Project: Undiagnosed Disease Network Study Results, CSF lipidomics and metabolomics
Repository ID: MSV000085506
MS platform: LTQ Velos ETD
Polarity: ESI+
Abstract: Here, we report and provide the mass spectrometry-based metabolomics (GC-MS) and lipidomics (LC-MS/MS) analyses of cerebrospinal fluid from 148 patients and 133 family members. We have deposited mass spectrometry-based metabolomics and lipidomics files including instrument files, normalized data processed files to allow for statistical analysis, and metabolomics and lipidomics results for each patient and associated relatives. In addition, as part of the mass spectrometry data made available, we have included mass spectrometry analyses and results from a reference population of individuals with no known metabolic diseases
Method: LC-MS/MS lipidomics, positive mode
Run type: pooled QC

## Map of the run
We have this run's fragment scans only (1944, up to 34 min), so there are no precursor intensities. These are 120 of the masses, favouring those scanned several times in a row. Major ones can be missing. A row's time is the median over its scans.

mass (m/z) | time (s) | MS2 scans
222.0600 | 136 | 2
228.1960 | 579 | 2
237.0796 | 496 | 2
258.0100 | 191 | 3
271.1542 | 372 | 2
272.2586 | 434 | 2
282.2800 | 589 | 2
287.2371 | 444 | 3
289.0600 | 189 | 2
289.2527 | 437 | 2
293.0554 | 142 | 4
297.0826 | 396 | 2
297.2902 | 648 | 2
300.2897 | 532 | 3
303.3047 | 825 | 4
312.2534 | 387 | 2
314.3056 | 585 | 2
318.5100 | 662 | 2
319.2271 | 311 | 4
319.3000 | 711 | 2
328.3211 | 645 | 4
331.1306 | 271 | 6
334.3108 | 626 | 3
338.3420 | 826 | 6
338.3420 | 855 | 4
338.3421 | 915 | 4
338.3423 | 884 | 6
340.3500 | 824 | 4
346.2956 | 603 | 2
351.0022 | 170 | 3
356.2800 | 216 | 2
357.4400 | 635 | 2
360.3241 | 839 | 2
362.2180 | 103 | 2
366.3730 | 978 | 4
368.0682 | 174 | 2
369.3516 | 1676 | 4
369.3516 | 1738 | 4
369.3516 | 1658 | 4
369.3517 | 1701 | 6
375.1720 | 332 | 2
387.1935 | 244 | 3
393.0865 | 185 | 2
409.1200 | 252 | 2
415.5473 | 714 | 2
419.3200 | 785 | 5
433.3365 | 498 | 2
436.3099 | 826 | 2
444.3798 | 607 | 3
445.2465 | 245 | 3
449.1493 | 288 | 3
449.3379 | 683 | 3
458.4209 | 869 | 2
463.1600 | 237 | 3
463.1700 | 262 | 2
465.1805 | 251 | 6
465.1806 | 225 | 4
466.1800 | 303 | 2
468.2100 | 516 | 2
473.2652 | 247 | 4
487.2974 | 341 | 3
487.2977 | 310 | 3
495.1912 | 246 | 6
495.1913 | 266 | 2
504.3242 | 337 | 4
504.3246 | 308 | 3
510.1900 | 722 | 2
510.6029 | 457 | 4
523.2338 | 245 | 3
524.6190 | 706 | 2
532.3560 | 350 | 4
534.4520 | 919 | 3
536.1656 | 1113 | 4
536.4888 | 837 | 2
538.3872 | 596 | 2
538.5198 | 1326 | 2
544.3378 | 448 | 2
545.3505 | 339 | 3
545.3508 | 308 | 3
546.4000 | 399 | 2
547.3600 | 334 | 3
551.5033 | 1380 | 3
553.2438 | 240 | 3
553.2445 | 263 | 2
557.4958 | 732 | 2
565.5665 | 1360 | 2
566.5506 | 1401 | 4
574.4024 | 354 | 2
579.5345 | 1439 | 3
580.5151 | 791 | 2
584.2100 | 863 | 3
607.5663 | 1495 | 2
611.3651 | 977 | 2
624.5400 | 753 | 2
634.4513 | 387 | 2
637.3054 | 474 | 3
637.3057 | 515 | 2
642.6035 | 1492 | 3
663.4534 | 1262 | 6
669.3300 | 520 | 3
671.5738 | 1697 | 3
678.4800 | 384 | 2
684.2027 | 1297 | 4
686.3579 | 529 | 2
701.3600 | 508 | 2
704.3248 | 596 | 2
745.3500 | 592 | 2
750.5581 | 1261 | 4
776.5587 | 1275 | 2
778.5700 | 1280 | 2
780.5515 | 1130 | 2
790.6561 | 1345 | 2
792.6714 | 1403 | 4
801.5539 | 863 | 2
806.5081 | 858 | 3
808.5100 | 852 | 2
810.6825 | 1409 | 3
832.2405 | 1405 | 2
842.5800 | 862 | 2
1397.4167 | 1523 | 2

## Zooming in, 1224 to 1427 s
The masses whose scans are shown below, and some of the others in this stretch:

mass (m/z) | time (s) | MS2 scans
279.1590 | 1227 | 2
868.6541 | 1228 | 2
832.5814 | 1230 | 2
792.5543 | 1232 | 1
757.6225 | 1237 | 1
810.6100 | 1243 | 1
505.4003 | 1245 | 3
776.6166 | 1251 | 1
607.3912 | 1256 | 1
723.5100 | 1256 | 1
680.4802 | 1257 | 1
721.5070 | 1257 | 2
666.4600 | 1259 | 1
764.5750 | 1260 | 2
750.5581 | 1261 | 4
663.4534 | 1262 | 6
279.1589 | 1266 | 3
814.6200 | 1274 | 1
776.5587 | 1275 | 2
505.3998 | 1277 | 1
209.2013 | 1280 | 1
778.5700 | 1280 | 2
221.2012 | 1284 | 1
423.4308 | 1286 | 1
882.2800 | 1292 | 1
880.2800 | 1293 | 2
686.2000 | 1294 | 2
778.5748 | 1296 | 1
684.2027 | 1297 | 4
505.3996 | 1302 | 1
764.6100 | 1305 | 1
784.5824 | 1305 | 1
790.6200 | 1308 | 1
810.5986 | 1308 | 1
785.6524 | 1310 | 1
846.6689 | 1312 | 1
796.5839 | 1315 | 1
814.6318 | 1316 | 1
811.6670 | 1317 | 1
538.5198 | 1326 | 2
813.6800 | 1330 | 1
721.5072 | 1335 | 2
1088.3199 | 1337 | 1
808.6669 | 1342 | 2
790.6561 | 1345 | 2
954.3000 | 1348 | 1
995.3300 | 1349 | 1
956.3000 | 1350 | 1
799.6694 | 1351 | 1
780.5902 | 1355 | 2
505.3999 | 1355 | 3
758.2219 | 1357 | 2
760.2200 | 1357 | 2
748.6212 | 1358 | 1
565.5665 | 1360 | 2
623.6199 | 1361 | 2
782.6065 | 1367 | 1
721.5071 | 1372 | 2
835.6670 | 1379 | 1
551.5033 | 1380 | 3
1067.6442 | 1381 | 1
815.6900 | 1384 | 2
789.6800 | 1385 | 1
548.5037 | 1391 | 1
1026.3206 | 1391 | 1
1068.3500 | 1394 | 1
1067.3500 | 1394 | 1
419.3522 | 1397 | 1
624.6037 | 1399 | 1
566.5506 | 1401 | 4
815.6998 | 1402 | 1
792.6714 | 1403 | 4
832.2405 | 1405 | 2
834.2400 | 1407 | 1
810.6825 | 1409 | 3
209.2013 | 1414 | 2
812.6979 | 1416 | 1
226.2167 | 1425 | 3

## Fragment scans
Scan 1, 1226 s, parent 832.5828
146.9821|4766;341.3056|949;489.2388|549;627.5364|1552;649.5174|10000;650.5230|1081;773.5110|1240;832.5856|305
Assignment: Tentatively the lipid PC 38:4 (C46H84NO8P, [M+Na]+). Estimated probability 0.50.
Peaks:
m/z 832.5856 precursor
m/z 773.5110 C43H75NaO8P+ (C3H9N lost)
m/z 627.5364 C41H71O4+
m/z 489.2388 C25H39NaO6P+
m/z 341.3056 C21H41O3+
m/z 146.9821 C2H5NaO4P+

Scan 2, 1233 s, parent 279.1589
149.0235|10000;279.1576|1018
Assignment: Likely formula C16H22O4 ([M+H]+, ion C16H23O4+). Estimated probability 0.84. Likely class: Benzene and substituted derivatives.
Peaks:
m/z 279.1576 precursor
m/z 149.0235 C8H5O3+

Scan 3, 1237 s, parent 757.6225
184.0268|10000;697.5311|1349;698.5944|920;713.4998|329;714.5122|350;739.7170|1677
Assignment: Candidate ion formulas, none certain: C43H86N2O6P+ 0.21.

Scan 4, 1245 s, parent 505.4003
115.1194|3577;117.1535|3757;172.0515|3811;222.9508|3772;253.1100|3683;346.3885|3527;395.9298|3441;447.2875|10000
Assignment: Ion formula probably C30H53N2O4+. A better scan would help confirm this.

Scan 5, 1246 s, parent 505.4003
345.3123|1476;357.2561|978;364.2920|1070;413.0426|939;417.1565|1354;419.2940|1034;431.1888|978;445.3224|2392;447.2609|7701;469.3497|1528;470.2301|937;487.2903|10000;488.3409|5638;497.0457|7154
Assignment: Ion formula probably C30H53N2O4+. A better scan would help confirm this.

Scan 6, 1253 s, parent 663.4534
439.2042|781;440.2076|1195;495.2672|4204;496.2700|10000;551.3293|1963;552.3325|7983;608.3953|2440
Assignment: [M+H]+ of C42H63O4P, probably Tris(2,4-di-tert-butylphenyl)phosphate, CC(C)(C)c1ccc(OP(=O)(Oc2ccc(C(C)(C)C)cc2C(C)(C)C)Oc2ccc(C(C)(C)C)cc2C(C)(C)C)c(C(C)(C)C)c1.

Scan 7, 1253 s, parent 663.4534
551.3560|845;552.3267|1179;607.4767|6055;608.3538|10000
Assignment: The ion is C42H64O4P+. A better scan would help confirm this. Much of the strong signal is not assigned to this ion.

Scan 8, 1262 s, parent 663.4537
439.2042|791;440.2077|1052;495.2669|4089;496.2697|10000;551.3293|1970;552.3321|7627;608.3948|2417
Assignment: [M+H]+ of C42H63O4P, probably Tris(2,4-di-tert-butylphenyl)phosphate, CC(C)(C)c1ccc(OP(=O)(Oc2ccc(C(C)(C)C)cc2C(C)(C)C)Oc2ccc(C(C)(C)C)cc2C(C)(C)C)c(C(C)(C)C)c1.

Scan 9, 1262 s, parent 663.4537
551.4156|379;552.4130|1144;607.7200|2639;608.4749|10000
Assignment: The ion is C42H64O4P+. A better scan would help confirm this.

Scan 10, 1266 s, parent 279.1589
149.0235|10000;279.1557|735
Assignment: Likely formula C16H22O4 ([M+H]+, ion C16H23O4+). Estimated probability 0.78.
Ranked candidates for C16H22O4 [M+H]+:
Dibutyl phthalate, CCCCOC(=O)c1ccccc1C(=O)OCCCC: 30%
Octyl hydrogen phthalate, CCCCCCCCOC(=O)c1ccccc1C(=O)O: 5%
Diisobutyl phthalate, CC(C)COC(=O)c1ccccc1C(=O)OCC(C)C: 5%
something else: 60%
Peaks:
m/z 149.0235 C8H5O3+

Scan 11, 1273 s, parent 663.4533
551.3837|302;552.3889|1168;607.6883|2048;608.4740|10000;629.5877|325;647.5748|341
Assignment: The ion is C42H64O4P+. A better scan would help confirm this.

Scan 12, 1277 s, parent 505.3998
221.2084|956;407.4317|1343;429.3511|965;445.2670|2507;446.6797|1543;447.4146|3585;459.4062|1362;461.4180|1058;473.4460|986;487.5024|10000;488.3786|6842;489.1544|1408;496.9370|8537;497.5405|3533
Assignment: Ion formula probably C30H53N2O4+. A better scan would help confirm this.

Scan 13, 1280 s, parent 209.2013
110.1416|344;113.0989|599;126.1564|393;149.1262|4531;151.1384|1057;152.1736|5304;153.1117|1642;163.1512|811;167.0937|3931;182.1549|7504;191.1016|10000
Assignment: The ion is C13H25N2+. A better scan would help confirm this.

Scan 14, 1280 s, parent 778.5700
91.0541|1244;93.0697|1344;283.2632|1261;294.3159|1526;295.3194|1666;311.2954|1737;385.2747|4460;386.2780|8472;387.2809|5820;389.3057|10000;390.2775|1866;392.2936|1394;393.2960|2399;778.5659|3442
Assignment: Low-mass fragments fit 93.0697 C7H9+, 91.0541 C7H7+.

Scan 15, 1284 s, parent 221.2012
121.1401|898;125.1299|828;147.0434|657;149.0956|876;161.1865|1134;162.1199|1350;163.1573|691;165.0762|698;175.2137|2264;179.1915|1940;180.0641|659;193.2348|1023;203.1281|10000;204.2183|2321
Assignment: Losses from the precursor: C2H2O to 179.1915.

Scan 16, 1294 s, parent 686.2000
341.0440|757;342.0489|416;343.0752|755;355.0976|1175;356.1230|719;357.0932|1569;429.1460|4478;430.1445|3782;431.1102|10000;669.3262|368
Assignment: Reads as siloxane background ion. A better scan would help confirm this. Estimated probability 0.93.

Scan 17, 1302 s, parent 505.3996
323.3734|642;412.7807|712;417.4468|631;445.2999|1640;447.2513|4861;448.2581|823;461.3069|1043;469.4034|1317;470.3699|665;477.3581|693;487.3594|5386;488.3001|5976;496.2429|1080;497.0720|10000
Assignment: Ion formula probably C30H53N2O4+. A better scan would help confirm this.

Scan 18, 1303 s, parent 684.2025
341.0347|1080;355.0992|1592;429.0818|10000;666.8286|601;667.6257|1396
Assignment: Reads as siloxane background ion. A better scan would help confirm this. Estimated probability 0.93.

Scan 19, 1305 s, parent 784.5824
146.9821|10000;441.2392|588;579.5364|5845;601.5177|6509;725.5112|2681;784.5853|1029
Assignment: Ion formula probably C42H84NNaO8P+. Estimated probability 0.63. Likely class: Glycerophospholipids.
Peaks:
m/z 784.5853 precursor
m/z 725.5112 C39H75NaO8P+ (C3H9N lost)
m/z 601.5177 C37H70NaO4+
m/z 579.5364 C37H71O4+
m/z 441.2392 C21H39NaO6P+
m/z 146.9821 C2H5NaO4P+

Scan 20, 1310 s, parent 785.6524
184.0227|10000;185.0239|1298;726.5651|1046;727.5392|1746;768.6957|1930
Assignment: Ion formula probably C45H90N2O6P+.

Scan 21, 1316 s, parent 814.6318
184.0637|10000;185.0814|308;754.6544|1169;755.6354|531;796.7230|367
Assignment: Ion formula probably C46H89NO8P+. A better scan would help confirm this.

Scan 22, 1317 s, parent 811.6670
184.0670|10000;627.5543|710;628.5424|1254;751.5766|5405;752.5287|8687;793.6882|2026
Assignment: Ion formula probably C47H92N2O6P+. A better scan would help confirm this. Much of the strong signal is not assigned to this ion.

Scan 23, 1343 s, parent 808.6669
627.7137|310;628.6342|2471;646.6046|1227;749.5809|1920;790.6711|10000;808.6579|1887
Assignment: Ion formula probably C48H90NO8+. A better scan would help confirm this. Much of the strong signal is not assigned to this ion.

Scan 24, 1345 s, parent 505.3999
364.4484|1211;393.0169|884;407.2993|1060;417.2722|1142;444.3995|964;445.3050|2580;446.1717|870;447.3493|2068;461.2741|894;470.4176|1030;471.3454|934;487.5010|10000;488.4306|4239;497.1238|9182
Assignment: Ion formula probably C30H53N2O4+. A better scan would help confirm this. Much of the strong signal is not assigned to this ion.

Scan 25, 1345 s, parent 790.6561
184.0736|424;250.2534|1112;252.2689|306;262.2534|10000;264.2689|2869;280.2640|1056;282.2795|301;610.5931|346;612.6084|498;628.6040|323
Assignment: Tentatively the lipid HexCer 42:3;O2 (C48H89NO8, [M+H-H2O]+). Estimated probability 0.57.
Peaks:
m/z 612.6084 C42H78NO+
m/z 280.2640 C18H34NO+
m/z 264.2689 C18H34N+
m/z 262.2534 C18H32N+
m/z 250.2534 C17H32N+

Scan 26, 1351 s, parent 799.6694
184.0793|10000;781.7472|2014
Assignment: Ion formula probably C46H92N2O6P+. A better scan would help confirm this. Much of the strong signal is not assigned to this ion.

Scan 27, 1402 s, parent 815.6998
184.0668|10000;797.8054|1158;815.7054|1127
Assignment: Ion formula probably C47H96N2O6P+. Much of the strong signal is not assigned to this ion.

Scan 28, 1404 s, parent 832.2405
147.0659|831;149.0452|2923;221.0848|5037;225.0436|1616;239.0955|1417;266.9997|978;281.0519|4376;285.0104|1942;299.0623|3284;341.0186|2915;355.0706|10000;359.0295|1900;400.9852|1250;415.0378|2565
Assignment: Low-mass fragments fit 149.0452 C5H9O5+, 147.0659 C6H11O4+.

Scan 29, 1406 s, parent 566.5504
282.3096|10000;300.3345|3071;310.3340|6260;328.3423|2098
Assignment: The ion is C36H72NO3+. A better scan would help confirm this. Much of the strong signal is not assigned to this ion.

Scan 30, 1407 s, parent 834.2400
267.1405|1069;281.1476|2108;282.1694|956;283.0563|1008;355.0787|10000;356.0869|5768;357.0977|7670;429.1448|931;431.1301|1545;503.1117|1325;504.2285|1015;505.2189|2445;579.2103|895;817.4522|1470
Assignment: Reads as siloxane background ion. A better scan would help confirm this. Estimated probability 0.93.

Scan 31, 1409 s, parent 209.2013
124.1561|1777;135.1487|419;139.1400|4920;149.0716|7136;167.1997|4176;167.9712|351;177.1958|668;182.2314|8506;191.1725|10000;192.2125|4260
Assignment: The ion is C13H25N2+. A better scan would help confirm this.

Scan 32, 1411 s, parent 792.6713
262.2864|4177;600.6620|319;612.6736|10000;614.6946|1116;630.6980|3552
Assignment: Ion formula probably C48H90NO7+. A better scan would help confirm this.

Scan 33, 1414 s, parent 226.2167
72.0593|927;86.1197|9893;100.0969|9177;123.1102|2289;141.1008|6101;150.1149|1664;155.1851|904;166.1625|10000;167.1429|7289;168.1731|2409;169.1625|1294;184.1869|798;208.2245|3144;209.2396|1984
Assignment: Ion formula probably C14H28NO+. A better scan would help confirm this.

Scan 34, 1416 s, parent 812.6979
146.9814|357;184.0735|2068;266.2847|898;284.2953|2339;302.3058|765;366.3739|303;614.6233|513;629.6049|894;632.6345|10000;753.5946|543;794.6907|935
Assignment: Tentatively the lipid HexCer 42:1;O2 (C48H93NO8, [M+H]+). Estimated probability 0.61.
Peaks:
m/z 794.6907 C48H92NO7+ (H2O lost)
m/z 632.6345 C42H82NO2+
m/z 614.6233 C42H80NO+
m/z 302.3058 C18H40NO2+
m/z 284.2953 C18H38NO+
m/z 266.2847 C18H36N+

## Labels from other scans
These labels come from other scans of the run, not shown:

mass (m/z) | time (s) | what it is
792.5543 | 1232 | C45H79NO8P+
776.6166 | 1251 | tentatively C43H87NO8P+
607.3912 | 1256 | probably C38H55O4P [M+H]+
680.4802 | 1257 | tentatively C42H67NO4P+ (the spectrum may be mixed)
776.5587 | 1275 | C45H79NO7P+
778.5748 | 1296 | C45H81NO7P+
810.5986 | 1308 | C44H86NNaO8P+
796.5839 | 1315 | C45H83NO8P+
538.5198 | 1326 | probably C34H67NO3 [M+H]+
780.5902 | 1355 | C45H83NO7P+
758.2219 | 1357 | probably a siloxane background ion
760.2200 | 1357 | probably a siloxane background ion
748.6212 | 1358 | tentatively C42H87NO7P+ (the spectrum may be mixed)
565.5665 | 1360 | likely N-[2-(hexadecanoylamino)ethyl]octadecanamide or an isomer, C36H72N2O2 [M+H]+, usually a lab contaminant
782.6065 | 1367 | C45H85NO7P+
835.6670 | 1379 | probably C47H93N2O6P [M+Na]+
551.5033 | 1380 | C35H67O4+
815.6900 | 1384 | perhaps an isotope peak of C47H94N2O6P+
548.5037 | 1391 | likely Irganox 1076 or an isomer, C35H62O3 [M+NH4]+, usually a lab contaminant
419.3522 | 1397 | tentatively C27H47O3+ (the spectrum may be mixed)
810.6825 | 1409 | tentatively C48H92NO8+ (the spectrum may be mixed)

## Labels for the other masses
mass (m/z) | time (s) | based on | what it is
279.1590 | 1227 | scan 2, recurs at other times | probably C16H22O4 [M+H]+ (perhaps background, or a peak's tail)
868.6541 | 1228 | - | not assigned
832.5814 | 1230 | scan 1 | tentatively PC 38:4, C46H84NO8P [M+Na]+
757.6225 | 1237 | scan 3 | not assigned
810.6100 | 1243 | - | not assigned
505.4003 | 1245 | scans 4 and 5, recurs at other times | tentatively C30H53N2O4+ (perhaps background, or a peak's tail)
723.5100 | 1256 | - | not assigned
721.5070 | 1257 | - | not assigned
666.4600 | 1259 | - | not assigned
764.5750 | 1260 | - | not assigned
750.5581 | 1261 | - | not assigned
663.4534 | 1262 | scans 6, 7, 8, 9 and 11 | likely Tris(2,4-di-tert-butylphenyl)phosphate, C42H63O4P [M+H]+, usually a lab contaminant
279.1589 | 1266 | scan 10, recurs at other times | probably C16H22O4 [M+H]+ (perhaps background, or a peak's tail)
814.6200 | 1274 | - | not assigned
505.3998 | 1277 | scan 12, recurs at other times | tentatively C30H53N2O4+ (perhaps background, or a peak's tail)
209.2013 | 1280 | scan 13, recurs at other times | probably C13H25N2+ (perhaps background, or a peak's tail)
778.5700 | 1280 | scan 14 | not assigned
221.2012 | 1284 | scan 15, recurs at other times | not assigned (perhaps background, or a peak's tail)
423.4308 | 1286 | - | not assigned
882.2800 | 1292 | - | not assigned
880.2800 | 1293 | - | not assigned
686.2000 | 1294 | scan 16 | probably a siloxane background ion
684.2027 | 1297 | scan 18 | probably a siloxane background ion
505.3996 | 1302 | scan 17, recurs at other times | tentatively C30H53N2O4+ (perhaps background, or a peak's tail)
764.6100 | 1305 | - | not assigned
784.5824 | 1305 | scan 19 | tentatively C42H84NNaO8P+
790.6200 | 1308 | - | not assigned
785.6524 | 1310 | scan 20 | tentatively C45H90N2O6P+
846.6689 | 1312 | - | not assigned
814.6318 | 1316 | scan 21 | tentatively C46H89NO8P+
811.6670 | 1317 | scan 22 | tentatively C47H92N2O6P+ (the spectrum may be mixed)
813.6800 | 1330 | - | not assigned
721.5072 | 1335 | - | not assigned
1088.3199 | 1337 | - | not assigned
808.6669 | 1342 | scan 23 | tentatively C48H90NO8+ (the spectrum may be mixed)
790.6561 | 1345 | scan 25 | tentatively HexCer 42:3;O2, C48H89NO8 [M+H-H2O]+
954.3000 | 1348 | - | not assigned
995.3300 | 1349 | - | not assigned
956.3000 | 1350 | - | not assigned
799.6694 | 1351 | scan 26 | tentatively C46H92N2O6P+ (the spectrum may be mixed)
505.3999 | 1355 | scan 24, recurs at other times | tentatively C30H53N2O4+ (the spectrum may be mixed) (perhaps background, or a peak's tail)
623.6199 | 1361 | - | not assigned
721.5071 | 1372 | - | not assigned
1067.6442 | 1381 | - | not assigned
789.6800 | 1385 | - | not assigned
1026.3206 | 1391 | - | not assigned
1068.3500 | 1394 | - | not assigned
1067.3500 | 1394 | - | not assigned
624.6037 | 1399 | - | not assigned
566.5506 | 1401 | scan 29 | probably C36H72NO3+ (the spectrum may be mixed)
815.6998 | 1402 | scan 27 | tentatively C47H96N2O6P+ (the spectrum may be mixed)
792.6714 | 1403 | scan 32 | tentatively C48H90NO7+
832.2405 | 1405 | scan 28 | not assigned
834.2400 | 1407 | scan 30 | probably a siloxane background ion
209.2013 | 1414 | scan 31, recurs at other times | probably C13H25N2+ (perhaps background, or a peak's tail)
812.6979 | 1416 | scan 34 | tentatively HexCer 42:1;O2, C48H93NO8 [M+H]+
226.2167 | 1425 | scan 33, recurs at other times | tentatively C14H28NO+ (perhaps background, or a peak's tail)